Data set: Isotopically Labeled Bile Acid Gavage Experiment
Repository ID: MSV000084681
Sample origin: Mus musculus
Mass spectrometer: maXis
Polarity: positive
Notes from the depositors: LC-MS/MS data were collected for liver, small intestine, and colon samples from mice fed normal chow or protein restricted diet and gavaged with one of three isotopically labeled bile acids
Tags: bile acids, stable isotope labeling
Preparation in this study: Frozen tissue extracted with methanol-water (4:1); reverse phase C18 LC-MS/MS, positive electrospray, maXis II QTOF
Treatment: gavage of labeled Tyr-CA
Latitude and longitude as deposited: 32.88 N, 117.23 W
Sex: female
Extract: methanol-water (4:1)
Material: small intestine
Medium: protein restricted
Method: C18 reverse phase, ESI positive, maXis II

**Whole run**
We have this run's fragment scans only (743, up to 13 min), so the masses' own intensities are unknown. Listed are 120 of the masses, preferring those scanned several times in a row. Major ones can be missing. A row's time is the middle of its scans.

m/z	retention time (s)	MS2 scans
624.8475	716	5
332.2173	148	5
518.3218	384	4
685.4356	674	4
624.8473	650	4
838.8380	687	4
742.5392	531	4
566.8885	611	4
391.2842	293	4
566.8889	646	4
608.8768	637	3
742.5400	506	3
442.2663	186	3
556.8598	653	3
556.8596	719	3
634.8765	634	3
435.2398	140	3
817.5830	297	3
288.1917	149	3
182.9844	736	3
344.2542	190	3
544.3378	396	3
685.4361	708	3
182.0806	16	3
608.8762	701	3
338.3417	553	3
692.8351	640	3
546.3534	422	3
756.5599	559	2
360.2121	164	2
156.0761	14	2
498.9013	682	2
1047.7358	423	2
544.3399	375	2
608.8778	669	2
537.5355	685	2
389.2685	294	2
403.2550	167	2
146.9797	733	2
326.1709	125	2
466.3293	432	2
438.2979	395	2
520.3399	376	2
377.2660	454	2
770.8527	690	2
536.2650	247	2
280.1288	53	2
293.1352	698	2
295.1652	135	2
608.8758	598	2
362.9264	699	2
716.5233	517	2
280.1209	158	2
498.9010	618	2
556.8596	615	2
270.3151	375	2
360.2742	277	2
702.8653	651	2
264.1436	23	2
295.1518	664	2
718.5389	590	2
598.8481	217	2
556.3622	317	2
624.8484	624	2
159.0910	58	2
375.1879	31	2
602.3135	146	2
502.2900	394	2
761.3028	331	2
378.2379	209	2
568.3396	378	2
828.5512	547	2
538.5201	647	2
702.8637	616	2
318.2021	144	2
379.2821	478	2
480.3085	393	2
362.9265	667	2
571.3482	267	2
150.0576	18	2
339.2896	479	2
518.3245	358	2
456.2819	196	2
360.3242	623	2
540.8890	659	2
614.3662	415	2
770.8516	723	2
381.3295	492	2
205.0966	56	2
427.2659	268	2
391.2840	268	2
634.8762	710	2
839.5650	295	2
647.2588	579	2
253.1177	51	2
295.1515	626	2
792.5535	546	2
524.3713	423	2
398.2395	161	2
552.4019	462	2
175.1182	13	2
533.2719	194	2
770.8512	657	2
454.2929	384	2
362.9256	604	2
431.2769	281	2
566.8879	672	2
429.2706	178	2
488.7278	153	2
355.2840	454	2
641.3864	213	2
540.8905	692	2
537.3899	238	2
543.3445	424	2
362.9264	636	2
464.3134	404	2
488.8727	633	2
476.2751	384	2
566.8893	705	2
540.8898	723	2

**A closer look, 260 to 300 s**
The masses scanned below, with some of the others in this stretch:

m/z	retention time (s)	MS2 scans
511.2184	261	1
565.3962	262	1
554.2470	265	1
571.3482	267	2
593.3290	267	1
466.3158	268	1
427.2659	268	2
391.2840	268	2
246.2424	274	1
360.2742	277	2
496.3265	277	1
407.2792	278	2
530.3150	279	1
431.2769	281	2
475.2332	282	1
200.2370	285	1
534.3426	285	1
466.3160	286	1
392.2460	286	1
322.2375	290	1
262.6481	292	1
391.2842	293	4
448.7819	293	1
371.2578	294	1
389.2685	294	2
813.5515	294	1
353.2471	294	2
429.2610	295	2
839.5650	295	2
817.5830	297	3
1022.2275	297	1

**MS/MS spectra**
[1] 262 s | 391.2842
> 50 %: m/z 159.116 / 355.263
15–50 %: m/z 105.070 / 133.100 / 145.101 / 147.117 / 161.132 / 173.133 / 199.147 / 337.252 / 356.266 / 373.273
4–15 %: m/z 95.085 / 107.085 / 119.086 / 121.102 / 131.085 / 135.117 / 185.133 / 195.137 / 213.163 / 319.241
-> Ion C24H39O4+, likely [M+H]+ of C24H38O4; structure open. Class: Steroids and steroid derivatives.
Structure candidates, most likely first: CC(CCC(=O)O)C1CCC2C3CC(=O)C4CC(O)CCC4(C)C3CCC12C as [M+H]+, p=16%; 3beta,7beta-Dihydroxychol-5-en-24-oic Acid, CC(CCC(=O)O)C1CCC2C3C(O)C=C4CC(O)CCC4(C)C3CCC12C as [M+H]+, p=6%; Muricholic acid, CC(CCC(=O)O)C1CCC2C3C(O)C(O)C4CC(O)CCC4(C)C3CCC12C as [M+H-H2O]+, p=4%; 12alpha-hydroxy-3-oxo-5beta-cholan-24-oate, CC(CCC(=O)O)C1CCC2C3CCC4CC(=O)CCC4(C)C3CC(O)C12C as [M+H]+, p=4%; something else, p=70%
Assigned peaks: m/z 95.085 C7H11+; m/z 105.070 C8H9+; m/z 107.085 C8H11+; m/z 121.102 C9H13+; m/z 131.085 C10H11+; m/z 133.100 C10H13+; m/z 135.117 C10H15+; m/z 145.101 C11H13+; m/z 147.117 C11H15+; m/z 159.116 C12H15+; m/z 161.132 C12H17+; m/z 173.133 C13H17+; m/z 195.137 C12H19O2+ (loss of C12H20O2); m/z 199.147 C15H19+ (loss of C9H20O4); m/z 213.163 C16H21+ (loss of C8H18O4); m/z 319.241 C24H31+; m/z 337.252 C24H33O+ (loss of 3 H2O); m/z 373.273 C24H37O3+ (loss of H2O)

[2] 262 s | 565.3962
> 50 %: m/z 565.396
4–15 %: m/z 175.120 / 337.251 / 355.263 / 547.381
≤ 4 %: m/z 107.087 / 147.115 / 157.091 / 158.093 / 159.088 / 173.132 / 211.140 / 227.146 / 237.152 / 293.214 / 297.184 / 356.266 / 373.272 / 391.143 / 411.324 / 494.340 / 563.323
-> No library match. Formula: undetermined. Low-mass fragments fit 173.132 C13H17+.

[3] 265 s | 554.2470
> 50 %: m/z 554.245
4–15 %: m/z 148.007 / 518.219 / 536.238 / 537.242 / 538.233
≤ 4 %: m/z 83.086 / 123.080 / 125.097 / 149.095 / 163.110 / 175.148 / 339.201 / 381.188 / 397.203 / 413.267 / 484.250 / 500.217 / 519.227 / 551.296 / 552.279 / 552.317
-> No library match. Formula: undetermined. Low-mass fragments fit 149.095 C10H13O+, 123.080 C8H11O+, 83.086 C6H11+.

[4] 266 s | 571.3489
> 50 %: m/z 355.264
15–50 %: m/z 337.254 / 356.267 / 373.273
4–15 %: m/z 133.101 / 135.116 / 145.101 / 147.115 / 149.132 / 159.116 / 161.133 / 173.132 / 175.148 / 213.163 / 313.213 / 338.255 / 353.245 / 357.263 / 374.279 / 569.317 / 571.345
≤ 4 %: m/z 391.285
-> Ion C30H51O10+, likely [M+H]+ of C30H50O10; structure open. Much of the strong signal is not assigned to this ion.

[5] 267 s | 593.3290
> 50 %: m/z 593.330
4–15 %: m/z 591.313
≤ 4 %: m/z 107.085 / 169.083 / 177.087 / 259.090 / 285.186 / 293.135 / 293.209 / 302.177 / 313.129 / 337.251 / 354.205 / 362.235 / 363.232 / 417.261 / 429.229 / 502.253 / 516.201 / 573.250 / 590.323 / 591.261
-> Appears at about the same time as scan 4, and together they fit one molecule, C30H50O10, as [M+H]+ there and [M+Na]+ here. So this ion is probably C30H50NaO10+.

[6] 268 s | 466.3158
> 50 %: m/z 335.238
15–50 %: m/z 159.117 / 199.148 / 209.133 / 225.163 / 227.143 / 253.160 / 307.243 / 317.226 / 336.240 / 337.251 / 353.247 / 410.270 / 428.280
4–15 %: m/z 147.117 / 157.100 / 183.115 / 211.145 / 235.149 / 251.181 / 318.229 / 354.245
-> The ion is C26H44NO6+. A better scan would help confirm this.

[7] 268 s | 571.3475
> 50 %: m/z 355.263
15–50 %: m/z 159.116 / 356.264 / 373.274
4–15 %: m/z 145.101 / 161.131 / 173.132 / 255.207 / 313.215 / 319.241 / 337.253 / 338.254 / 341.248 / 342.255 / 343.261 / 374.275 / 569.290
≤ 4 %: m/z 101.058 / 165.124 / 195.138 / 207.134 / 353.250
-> The ion is C30H51O10+. A better scan would help confirm this. Much of the strong signal is not assigned to this ion.

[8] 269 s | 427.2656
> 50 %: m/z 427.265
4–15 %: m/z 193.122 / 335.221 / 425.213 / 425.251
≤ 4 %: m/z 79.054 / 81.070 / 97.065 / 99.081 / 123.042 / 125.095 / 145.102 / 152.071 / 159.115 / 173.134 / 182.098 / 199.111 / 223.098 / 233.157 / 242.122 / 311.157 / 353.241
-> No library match. Formula: undetermined. Low-mass fragments fit 81.070 C6H9+, 79.054 C6H7+.

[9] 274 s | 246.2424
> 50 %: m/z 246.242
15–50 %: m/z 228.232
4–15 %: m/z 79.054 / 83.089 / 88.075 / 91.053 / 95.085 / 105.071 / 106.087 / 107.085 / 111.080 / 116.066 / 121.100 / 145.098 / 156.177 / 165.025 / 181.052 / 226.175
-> Best ion formula, uncertain: C14H32NO2+.
Assigned peaks: m/z 79.054 C6H7+; m/z 88.075 C4H10NO+ (loss of C10H22O); m/z 95.085 C7H11+; m/z 107.085 C8H11+; m/z 111.080 C7H11O+; m/z 121.100 C9H13+; m/z 228.232 C14H30NO+ (loss of H2O); m/z 246.242 C14H32NO2+ (precursor)

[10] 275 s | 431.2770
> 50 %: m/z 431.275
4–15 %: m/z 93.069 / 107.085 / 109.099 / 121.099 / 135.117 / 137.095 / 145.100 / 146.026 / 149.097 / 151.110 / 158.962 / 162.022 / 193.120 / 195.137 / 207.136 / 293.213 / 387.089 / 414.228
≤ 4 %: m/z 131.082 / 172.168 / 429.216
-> Best ion formula, uncertain: C24H40NaO5+.

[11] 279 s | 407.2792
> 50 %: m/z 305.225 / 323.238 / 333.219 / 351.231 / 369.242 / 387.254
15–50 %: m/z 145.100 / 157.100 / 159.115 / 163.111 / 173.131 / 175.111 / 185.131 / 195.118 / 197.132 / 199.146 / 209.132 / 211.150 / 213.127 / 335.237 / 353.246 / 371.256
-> The ion is C24H39O5+.

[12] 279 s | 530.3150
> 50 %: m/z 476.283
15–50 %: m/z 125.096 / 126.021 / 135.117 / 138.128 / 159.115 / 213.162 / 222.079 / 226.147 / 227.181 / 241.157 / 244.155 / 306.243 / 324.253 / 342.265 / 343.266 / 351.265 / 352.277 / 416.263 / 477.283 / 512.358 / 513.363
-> Best ion formula, uncertain: C27H48NO7S+.

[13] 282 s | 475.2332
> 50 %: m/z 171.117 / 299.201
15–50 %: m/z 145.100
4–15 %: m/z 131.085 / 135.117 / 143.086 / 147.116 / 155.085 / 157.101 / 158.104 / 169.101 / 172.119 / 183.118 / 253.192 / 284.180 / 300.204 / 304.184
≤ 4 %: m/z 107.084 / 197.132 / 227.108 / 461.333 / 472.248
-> Ion C26H35O8+, likely [M+H]+ of C26H34O8; structure open.
Assigned peaks: m/z 131.085 C10H11+; m/z 135.117 C10H15+; m/z 143.086 C11H11+; m/z 145.100 C11H13+; m/z 147.116 C11H15+; m/z 155.085 C12H11+; m/z 157.101 C12H13+; m/z 169.101 C13H13+; m/z 171.117 C13H15+; m/z 299.201 C20H27O2+ (loss of C6H8O6)

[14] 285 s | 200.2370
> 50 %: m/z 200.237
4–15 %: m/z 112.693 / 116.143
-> The ion is C13H30N+. A better scan would help confirm this.
Assigned peaks: m/z 116.143 C7H18N+ (loss of C6H12); m/z 200.237 C13H30N+ (precursor)

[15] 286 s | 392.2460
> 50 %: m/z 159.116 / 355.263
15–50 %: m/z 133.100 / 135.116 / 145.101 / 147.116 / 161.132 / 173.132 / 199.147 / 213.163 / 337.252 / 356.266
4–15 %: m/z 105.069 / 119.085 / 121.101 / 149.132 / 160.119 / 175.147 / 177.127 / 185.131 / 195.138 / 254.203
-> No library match. Formula: undetermined. Low-mass fragments fit 173.132 C13H17+, 161.132 C12H17+, 159.116 C12H15+, 149.132 C11H17+, 147.116 C11H15+, 145.101 C11H13+, 135.116 C10H15+, 133.100 C10H13+, 121.101 C9H13+, 119.085 C9H11+, 105.069 C8H9+.

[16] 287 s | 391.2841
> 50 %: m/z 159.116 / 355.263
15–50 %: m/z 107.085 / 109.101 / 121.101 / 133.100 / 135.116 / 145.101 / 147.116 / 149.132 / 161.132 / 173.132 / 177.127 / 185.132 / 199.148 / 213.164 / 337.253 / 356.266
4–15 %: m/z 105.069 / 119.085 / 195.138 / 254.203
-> Ion C24H39O4+, likely [M+H]+ of C24H38O4; structure open. Class: Steroids and steroid derivatives.
Structure candidates, most likely first: CC(CCC(=O)O)C1CCC2C3CC(=O)C4CC(O)CCC4(C)C3CCC12C as [M+H]+, p=16%; 3beta,7beta-Dihydroxychol-5-en-24-oic Acid, CC(CCC(=O)O)C1CCC2C3C(O)C=C4CC(O)CCC4(C)C3CCC12C as [M+H]+, p=6%; Muricholic acid, CC(CCC(=O)O)C1CCC2C3C(O)C(O)C4CC(O)CCC4(C)C3CCC12C as [M+H-H2O]+, p=4%; 12alpha-hydroxy-3-oxo-5beta-cholan-24-oate, CC(CCC(=O)O)C1CCC2C3CCC4CC(=O)CCC4(C)C3CC(O)C12C as [M+H]+, p=4%; something else, p=70%
Assigned peaks: m/z 105.069 C8H9+; m/z 107.085 C8H11+; m/z 109.101 C8H13+; m/z 119.085 C9H11+; m/z 121.101 C9H13+; m/z 133.100 C10H13+; m/z 135.116 C10H15+; m/z 145.101 C11H13+; m/z 147.116 C11H15+; m/z 149.132 C11H17+; m/z 159.116 C12H15+; m/z 161.132 C12H17+; m/z 173.132 C13H17+; m/z 177.127 C12H17O+; m/z 185.132 C14H17+; m/z 195.138 C12H19O2+ (loss of C12H20O2); m/z 199.148 C15H19+ (loss of C9H20O4); m/z 213.164 C16H21+ (loss of C8H18O4); m/z 254.203 C19H26+•

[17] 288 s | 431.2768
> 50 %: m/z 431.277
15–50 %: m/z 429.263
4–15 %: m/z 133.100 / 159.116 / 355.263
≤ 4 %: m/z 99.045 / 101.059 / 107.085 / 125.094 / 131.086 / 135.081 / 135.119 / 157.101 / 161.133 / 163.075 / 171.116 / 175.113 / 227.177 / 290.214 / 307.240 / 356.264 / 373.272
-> The ion is C24H40NaO5+.

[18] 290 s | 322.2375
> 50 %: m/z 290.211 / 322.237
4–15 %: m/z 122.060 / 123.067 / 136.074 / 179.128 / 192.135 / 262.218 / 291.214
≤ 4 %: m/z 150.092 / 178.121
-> Ion C19H32NO3+, likely [M+H]+ of C19H31NO3; structure open. A better scan would help confirm this.
Assigned peaks: m/z 122.060 C7H8NO+; m/z 136.074 C8H10NO+ (loss of C11H22O2); m/z 178.121 C11H16NO+ (loss of C8H16O2); m/z 290.211 C18H28NO2+ (loss of CH4O); m/z 322.237 C19H32NO3+ (precursor)

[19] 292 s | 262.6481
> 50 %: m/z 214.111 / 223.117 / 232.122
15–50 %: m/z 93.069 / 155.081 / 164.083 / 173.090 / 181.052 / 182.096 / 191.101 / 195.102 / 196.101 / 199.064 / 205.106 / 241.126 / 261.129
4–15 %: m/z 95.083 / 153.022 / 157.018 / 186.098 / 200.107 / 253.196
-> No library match. Formula: undetermined.

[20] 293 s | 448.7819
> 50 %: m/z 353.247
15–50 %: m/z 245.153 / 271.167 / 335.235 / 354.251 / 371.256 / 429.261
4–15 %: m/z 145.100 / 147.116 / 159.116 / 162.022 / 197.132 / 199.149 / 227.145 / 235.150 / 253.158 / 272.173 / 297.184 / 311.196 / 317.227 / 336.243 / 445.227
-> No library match. Formula: undetermined. Low-mass fragments fit 159.116 C12H15+, 147.116 C11H15+.

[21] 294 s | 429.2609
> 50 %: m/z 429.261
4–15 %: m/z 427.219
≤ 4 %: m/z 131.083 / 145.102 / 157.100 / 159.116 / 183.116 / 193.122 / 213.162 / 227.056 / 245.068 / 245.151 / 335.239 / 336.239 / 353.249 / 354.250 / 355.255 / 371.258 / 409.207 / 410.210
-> The ion is C24H38NaO5+. A better scan would help confirm this.

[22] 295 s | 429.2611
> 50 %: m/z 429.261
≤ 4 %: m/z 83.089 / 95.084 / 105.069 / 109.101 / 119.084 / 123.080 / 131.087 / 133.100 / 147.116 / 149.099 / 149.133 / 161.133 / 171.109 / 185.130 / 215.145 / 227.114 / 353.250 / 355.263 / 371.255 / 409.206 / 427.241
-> Best ion formula, uncertain: C24H38NaO5+.

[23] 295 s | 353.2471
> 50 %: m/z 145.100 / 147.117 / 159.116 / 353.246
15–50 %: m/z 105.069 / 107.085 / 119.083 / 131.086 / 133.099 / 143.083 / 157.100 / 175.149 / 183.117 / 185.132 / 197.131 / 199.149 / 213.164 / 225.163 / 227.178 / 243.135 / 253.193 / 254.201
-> The ion is C24H33O2+. A better scan would help confirm this.
Assigned peaks: m/z 105.069 C8H9+; m/z 107.085 C8H11+; m/z 131.086 C10H11+; m/z 145.100 C11H13+; m/z 147.117 C11H15+; m/z 157.100 C12H13+ (loss of C12H20O2); m/z 159.116 C12H15+ (loss of C12H18O2); m/z 183.117 C14H15+ (loss of C10H18O2); m/z 185.132 C14H17+ (loss of C10H16O2); m/z 197.131 C15H17+ (loss of C9H16O2); m/z 225.163 C17H21+ (loss of C7H12O2); m/z 227.178 C17H23+ (loss of C7H10O2); m/z 353.246 C24H33O2+ (precursor)

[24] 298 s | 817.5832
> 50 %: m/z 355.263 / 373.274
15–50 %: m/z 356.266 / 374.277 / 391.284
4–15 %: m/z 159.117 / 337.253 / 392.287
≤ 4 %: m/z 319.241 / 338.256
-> The ion is C48H81O10+.

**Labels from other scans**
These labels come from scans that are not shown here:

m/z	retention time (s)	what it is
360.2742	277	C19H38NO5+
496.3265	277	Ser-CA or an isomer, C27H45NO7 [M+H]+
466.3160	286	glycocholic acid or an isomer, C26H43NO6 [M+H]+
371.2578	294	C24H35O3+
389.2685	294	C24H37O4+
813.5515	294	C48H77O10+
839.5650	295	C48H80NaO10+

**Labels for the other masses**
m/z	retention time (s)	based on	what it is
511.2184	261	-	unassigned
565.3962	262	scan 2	unassigned
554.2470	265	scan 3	unassigned
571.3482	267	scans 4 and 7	probably C30H50O10 [M+H]+ (the spectrum may be mixed)
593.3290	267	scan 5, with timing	probably [M+Na]+ of the molecule that gives 571.3482 (C30H50O10)
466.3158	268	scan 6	probably C26H44NO6+
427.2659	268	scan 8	unassigned
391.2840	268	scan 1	probably C24H38O4 [M+H]+
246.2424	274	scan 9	tentatively C14H32NO2+
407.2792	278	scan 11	probably C24H39O5+
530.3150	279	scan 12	tentatively C27H48NO7S+
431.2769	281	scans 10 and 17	tentatively C24H40NaO5+
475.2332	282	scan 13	probably C26H34O8 [M+H]+
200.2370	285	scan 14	probably C13H30N+
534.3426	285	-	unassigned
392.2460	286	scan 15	unassigned
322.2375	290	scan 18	probably C19H31NO3 [M+H]+
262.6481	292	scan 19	unassigned
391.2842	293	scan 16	probably C24H38O4 [M+H]+
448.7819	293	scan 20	unassigned
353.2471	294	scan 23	probably C24H33O2+
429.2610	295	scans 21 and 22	probably C24H38NaO5+
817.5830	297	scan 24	probably C48H81O10+
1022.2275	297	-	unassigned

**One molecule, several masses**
- At 267 s, 2 masses probably come from one molecule, C30H50O10: 571.3482 [M+H]+ and 593.3290 [M+Na]+.